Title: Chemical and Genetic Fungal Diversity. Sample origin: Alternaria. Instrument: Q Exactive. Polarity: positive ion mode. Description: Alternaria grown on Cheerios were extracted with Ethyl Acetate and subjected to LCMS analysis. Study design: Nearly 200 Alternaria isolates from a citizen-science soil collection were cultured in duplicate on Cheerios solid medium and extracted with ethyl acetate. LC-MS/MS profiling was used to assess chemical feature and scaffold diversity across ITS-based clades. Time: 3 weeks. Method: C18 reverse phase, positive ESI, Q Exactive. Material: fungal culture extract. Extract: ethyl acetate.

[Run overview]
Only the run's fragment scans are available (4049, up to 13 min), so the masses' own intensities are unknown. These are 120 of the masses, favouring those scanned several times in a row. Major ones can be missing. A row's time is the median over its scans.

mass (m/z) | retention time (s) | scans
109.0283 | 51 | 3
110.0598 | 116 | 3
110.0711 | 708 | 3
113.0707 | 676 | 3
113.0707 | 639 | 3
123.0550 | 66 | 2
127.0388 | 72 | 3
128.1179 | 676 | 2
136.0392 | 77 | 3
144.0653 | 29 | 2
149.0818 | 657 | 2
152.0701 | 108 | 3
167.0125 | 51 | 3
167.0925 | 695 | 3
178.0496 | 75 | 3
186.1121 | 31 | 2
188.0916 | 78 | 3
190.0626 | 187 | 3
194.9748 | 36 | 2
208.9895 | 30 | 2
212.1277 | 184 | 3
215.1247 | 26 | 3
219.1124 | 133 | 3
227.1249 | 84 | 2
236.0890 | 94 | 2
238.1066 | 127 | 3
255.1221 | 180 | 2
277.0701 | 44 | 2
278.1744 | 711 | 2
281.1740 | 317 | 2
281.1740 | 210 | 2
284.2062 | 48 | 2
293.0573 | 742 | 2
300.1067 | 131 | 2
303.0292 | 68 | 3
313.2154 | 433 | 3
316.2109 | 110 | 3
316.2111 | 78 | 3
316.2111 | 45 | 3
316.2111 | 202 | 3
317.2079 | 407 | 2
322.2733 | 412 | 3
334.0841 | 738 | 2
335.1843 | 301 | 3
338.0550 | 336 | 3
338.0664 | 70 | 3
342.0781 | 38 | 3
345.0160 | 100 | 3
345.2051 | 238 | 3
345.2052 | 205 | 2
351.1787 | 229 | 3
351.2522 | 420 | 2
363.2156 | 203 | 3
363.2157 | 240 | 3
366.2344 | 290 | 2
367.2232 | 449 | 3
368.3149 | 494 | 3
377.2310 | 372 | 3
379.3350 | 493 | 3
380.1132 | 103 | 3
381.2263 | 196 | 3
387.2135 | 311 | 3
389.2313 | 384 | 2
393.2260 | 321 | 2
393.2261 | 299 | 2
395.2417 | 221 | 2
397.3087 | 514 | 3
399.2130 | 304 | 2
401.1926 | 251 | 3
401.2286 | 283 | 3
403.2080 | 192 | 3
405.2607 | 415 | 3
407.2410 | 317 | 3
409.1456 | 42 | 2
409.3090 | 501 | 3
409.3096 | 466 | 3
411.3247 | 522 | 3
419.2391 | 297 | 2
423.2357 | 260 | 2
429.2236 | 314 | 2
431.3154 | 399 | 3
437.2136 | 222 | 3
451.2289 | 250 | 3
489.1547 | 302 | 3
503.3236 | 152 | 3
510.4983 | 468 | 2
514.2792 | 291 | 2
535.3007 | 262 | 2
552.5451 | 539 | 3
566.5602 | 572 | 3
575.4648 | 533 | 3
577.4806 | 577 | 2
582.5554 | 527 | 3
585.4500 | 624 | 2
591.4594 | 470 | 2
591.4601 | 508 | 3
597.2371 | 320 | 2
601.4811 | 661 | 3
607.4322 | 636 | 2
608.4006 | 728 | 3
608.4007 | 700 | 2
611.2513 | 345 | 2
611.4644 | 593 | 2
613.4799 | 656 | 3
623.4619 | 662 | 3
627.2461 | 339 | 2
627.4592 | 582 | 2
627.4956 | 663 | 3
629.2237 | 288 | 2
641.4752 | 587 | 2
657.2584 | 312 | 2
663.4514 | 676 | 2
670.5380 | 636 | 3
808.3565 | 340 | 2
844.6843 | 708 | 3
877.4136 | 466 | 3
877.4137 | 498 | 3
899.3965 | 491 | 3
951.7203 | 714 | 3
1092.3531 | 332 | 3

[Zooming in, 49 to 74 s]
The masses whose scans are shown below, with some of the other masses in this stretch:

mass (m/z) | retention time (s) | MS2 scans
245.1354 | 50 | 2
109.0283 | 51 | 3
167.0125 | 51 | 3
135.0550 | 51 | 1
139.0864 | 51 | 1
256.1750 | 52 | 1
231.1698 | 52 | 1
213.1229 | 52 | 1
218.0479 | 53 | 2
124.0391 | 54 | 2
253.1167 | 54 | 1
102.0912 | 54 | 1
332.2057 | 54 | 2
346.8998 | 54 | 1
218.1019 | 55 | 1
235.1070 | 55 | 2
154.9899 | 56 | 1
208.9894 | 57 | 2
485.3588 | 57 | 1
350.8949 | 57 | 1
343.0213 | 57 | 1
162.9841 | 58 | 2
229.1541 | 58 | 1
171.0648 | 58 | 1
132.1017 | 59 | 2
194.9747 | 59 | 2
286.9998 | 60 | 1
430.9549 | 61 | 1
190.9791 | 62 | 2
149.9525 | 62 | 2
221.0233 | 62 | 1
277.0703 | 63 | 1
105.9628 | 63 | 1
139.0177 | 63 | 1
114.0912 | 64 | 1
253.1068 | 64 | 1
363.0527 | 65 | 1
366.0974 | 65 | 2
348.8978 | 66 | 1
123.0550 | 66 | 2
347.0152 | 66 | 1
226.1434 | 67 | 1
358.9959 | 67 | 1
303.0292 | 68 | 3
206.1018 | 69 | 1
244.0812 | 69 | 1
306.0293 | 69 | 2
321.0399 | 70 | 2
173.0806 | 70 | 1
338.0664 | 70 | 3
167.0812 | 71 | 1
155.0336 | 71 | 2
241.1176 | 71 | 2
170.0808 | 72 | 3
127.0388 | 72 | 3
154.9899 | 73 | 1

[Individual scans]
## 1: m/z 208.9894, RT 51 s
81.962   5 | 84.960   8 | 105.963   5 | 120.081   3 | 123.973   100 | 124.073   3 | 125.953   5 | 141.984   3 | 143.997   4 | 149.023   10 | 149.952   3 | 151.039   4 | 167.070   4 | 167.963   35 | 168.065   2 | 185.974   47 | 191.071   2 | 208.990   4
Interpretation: Reads as calcium adduct ion (CaC3H9N2O4S+).

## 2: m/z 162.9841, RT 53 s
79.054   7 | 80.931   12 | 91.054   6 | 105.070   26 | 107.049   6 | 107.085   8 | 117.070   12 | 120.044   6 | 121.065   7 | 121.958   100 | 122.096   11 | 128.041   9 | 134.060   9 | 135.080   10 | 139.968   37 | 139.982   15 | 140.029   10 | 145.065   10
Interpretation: No annotation.

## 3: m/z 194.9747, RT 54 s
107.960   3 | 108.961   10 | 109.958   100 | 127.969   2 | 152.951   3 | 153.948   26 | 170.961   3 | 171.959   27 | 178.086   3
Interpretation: Reads as inorganic or metal-containing ion.

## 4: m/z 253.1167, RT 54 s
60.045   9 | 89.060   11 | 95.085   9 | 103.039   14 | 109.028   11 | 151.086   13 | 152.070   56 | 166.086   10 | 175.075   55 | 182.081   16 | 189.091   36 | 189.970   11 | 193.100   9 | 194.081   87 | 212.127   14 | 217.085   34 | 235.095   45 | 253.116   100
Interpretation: C12H17N2O4+; most likely C12H16N2O4 as [M+H]+. No structure assigned.

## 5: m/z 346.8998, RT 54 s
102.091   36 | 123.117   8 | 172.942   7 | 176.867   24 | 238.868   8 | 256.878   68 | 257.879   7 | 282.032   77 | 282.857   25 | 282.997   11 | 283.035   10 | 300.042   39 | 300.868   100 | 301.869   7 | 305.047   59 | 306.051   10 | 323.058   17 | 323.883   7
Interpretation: Fragments with one fitting formula: 123.117 C9H15+, 102.091 C5H12NO+.

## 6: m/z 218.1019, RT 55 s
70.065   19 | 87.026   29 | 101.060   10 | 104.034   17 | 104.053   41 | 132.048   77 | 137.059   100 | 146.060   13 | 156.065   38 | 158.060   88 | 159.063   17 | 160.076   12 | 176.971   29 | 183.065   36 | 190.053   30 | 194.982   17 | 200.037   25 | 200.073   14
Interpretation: Precursor loses H2O + NH3 to 183.065. Ion formula C9H16NO5+; adduct and structure open. This scan alone may not settle the call. Much of the strong signal is not assigned to this ion.

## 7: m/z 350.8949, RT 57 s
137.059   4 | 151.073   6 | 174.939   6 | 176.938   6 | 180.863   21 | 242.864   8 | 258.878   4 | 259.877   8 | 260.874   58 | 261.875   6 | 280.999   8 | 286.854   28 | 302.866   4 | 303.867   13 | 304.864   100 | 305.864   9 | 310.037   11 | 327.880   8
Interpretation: Reads as inorganic or metal-containing ion.

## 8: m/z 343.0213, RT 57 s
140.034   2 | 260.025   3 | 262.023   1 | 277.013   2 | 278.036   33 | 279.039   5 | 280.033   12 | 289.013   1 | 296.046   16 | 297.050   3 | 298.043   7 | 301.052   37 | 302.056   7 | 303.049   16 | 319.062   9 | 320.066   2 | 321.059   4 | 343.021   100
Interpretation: Ion formula probably C12H14Cl2N2NaO4+. This ion alone may not settle the call.

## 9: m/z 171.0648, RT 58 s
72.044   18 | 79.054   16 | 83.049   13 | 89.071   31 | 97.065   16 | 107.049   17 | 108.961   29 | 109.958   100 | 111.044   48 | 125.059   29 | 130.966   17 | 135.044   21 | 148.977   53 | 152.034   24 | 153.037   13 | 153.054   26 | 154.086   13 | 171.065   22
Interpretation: Precursor loses H2O to 153.054, 2 H2O to 135.044, CH2O2 to 125.059, C2H4O2 to 111.044. C8H11O4+; most likely C8H10O4 as [M+H]+. No structure assigned.

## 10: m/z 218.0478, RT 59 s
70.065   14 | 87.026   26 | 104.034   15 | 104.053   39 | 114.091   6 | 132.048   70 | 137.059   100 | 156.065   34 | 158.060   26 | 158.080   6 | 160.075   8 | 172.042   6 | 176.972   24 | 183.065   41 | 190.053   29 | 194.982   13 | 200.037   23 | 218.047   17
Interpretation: Precursor loses H2O to 200.037, CO to 190.053, C3H2O3 to 132.048. Ion formula probably C8H12NO4S+.

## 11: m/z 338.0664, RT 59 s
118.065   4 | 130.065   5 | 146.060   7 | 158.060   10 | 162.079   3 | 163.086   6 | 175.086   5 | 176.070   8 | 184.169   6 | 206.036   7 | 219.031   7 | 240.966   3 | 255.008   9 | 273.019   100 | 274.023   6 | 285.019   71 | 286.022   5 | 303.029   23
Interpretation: Precursor loses H2O + NH3 to 303.029. C12H18Cl2N3O4+; most likely C12H14Cl2N2O4 as [M+NH4]+. No structure assigned.
Structure candidates for C12H14Cl2N2O4 [M+NH4]+, most likely first: NC(=O)c1ccc(C(O)C(CO)NC(=O)C(Cl)Cl)cc1 (18%); O=CNc1ccc(C(O)C(CO)NC(=O)C(Cl)Cl)cc1 (in silico) (12%); not listed (70%)

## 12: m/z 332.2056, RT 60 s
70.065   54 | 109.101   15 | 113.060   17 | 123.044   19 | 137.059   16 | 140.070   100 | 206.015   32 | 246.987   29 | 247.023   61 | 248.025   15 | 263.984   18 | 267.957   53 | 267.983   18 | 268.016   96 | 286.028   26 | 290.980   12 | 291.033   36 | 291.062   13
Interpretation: Ion formula probably C16H30NO6+. This scan alone may not settle the call. Much of the strong signal is not assigned to this ion.

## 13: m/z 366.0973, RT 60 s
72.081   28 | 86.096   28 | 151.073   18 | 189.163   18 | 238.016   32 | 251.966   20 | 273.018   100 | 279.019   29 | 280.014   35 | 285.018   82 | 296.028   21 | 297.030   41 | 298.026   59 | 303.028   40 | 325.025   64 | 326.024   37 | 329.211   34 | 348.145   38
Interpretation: Fragments with one fitting formula: 86.096 C5H12N+, 72.081 C4H10N+.

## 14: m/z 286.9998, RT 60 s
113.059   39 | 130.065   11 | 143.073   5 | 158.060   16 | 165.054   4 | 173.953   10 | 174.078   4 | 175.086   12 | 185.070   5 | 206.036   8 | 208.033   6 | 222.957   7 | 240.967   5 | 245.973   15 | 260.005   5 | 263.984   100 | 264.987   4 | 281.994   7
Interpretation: Reads as calcium adduct ion (CaC8H11N2O5S+).

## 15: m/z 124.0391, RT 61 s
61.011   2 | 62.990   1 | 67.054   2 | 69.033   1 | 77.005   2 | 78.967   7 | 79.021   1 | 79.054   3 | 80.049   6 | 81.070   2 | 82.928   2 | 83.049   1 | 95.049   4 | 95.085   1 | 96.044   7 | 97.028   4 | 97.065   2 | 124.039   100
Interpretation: Precursor loses HCN to 97.028, CO to 96.044, CO2 to 80.049. Ion formula probably C6H6NO2+.

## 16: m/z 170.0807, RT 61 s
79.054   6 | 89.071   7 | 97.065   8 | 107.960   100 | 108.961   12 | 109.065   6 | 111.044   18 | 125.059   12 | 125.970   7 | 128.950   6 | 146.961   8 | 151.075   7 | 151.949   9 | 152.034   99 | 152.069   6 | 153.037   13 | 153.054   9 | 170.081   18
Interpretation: Precursor loses CH3NO to 125.059. Ion formula probably C8H12NO3+. Much of the strong signal is not assigned to this ion.

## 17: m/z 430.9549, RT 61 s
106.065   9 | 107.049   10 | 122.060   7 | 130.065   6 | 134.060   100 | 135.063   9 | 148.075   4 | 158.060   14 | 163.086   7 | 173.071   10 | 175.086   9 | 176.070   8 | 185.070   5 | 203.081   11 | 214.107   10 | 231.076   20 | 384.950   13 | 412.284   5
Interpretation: Precursor loses CH2O2 to 384.950. Ion formula probably C16H14BrCl2N2O3+.

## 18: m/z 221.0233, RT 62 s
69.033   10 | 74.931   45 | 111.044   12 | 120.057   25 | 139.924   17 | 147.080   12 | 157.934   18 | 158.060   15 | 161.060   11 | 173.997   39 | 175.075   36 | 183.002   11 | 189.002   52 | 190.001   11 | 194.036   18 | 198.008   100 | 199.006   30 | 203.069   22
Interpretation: Reads as calcium adduct ion (CaC5H12N3O2Cl+).

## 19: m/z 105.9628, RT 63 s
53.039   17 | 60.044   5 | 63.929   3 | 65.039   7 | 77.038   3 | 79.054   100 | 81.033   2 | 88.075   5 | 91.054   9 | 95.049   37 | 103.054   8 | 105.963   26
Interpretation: Not annotated.

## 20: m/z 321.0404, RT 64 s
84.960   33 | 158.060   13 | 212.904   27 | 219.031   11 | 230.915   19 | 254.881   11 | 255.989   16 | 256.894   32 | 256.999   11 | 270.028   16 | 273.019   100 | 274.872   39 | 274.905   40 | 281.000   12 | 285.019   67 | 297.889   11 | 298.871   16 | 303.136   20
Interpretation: Precursor loses 2 H2O to 285.019. Ion formula probably C12H15Cl2N2O4+. This scan alone may not settle the call.

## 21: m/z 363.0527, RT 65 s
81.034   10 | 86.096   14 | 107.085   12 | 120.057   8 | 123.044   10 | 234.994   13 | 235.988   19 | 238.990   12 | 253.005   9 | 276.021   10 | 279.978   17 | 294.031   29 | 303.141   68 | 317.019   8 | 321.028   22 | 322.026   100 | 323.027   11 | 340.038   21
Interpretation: Fragments with one fitting formula: 123.044 C7H7O2+, 107.085 C8H11+, 86.096 C5H12N+, 81.034 C5H5O+.

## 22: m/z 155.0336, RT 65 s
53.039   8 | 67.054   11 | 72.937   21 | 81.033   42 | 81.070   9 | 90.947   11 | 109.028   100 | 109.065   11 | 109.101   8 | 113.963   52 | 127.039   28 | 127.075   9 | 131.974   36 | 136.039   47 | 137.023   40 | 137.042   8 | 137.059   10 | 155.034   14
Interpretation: Precursor loses H2O to 137.023, CO to 127.039, CH2O2 to 109.028, C2H2O3 to 81.033. C7H7O4+; most likely C7H6O4 as [M+H]+. No structure assigned.

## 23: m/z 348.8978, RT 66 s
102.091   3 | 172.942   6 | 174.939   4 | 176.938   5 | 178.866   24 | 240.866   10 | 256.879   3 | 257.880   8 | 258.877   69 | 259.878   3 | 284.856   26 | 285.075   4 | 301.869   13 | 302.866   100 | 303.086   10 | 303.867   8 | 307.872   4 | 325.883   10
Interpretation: Reads as inorganic or metal-containing ion.

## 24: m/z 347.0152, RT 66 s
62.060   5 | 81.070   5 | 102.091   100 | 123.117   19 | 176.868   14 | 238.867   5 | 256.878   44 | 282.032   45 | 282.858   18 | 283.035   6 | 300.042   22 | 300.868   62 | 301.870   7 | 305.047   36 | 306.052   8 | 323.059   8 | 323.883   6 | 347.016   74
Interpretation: Fragments with one fitting formula: 123.117 C9H15+, 102.091 C5H12NO+, 81.070 C6H9+, 62.060 C2H8NO+.

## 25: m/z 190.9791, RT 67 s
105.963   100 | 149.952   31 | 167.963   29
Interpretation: Reads as inorganic or metal-containing ion.

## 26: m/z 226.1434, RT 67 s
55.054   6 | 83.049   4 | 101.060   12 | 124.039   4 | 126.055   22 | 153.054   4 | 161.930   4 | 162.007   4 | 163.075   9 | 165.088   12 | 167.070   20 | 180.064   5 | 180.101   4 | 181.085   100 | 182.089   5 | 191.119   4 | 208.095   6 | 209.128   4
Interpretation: Precursor loses C2H7N to 181.085, C3H9N to 167.070. Ion formula probably C12H20NO3+.

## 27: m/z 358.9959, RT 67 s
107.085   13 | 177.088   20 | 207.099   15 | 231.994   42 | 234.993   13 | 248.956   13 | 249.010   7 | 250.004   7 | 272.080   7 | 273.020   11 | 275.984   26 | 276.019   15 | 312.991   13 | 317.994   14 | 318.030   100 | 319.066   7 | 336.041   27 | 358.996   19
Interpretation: Appears at about the same time as scan 11, and the two masses fit one molecule, C12H14Cl2N2O4, as [M+NH4]+ there and [M+K]+ here. That would make the ion C12H14Cl2KN2O4+.

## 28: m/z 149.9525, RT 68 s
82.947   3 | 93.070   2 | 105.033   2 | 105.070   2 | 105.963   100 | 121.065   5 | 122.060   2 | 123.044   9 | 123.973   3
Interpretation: Reads as inorganic or metal-containing ion.

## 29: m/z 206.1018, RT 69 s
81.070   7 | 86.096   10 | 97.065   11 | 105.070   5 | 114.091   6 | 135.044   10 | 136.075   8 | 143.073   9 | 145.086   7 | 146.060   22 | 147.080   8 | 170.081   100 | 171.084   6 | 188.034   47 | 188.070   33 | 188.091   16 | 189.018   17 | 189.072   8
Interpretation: Precursor loses H2O to 188.091, 2 H2O to 170.081. C8H16NO5+; most likely C8H15NO5 as [M+H]+. No structure assigned.

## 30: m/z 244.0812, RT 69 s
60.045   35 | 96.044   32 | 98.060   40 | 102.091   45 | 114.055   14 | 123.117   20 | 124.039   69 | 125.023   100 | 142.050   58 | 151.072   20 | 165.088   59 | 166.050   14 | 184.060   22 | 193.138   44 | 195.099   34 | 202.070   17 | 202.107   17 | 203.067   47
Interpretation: Precursor loses C2H2O to 202.070, C2H4O2 to 184.060. Ion formula probably C10H14NO6+.

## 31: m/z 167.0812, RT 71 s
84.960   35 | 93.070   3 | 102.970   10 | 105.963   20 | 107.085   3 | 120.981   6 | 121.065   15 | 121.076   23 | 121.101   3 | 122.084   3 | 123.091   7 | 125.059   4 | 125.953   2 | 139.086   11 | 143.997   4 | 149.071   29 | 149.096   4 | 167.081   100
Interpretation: Precursor loses H2O to 149.071, CO to 139.086, CO2 to 123.091, CH2O2 to 121.076. C8H11N2O2+; most likely C8H10N2O2 as [M+H]+. No structure assigned.

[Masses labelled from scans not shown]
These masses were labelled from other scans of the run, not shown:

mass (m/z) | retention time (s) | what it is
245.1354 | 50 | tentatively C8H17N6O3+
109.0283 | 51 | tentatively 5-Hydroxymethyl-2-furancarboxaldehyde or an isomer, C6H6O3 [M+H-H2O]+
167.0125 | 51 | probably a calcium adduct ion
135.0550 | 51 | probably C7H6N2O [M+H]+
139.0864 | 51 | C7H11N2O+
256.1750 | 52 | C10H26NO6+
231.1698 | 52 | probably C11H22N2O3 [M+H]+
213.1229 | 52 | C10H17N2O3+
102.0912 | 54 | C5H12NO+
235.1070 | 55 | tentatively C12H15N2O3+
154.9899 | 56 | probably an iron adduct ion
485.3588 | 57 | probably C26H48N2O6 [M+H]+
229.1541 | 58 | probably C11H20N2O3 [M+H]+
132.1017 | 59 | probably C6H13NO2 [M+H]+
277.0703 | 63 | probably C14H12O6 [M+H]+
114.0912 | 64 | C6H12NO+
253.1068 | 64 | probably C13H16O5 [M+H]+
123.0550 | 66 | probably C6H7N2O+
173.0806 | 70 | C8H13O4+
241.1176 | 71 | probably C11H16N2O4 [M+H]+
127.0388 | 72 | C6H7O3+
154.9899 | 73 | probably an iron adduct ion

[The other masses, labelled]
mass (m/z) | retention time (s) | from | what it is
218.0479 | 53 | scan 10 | tentatively C8H12NO4S+
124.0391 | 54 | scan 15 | tentatively C6H6NO2+
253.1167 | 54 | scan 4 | probably C12H16N2O4 [M+H]+
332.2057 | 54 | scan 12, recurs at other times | tentatively C16H30NO6+ (the spectrum may be mixed) (perhaps background, or a peak's tail)
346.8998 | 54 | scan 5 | unknown
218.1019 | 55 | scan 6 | probably C9H16NO5+ (the spectrum may be mixed)
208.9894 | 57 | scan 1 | probably a calcium adduct ion
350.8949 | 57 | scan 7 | probably an inorganic or metal-containing ion
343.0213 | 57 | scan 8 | tentatively C12H14Cl2N2NaO4+
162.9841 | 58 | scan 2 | unknown
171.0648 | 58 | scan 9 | probably C8H10O4 [M+H]+
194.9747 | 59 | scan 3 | probably an inorganic or metal-containing ion
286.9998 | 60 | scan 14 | probably a calcium adduct ion
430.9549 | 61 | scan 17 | tentatively C16H14BrCl2N2O3+
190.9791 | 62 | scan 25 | probably an inorganic or metal-containing ion
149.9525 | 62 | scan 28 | probably an inorganic or metal-containing ion
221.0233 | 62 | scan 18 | probably a calcium adduct ion
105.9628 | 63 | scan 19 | unknown
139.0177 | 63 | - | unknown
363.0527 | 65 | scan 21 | unknown
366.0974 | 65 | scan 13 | unknown
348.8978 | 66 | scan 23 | probably an inorganic or metal-containing ion
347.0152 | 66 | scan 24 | unknown
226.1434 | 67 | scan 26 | tentatively C12H20NO3+
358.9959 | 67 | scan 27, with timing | probably [M+K]+ of the molecule that gives 338.0664 (C12H14Cl2N2O4)
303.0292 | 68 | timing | probably [M+H-H2O]+ of the molecule that gives 338.0664 (C12H14Cl2N2O4)
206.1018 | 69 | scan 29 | probably C8H15NO5 [M+H]+
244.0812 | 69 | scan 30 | tentatively C10H14NO6+
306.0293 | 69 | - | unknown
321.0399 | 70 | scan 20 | tentatively C12H15Cl2N2O4+
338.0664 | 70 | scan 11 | probably C12H14Cl2N2O4 [M+NH4]+
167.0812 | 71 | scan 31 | probably C8H10N2O2 [M+H]+
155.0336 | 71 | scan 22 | probably C7H6O4 [M+H]+
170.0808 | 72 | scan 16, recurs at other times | tentatively C8H12NO3+ (the spectrum may be mixed) (perhaps background, or a peak's tail)

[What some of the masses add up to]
- At 70 s, 3 masses probably come from one molecule, C12H14Cl2N2O4: 338.0664 [M+NH4]+, 358.9959 [M+K]+ and 303.0292 [M+H-H2O]+.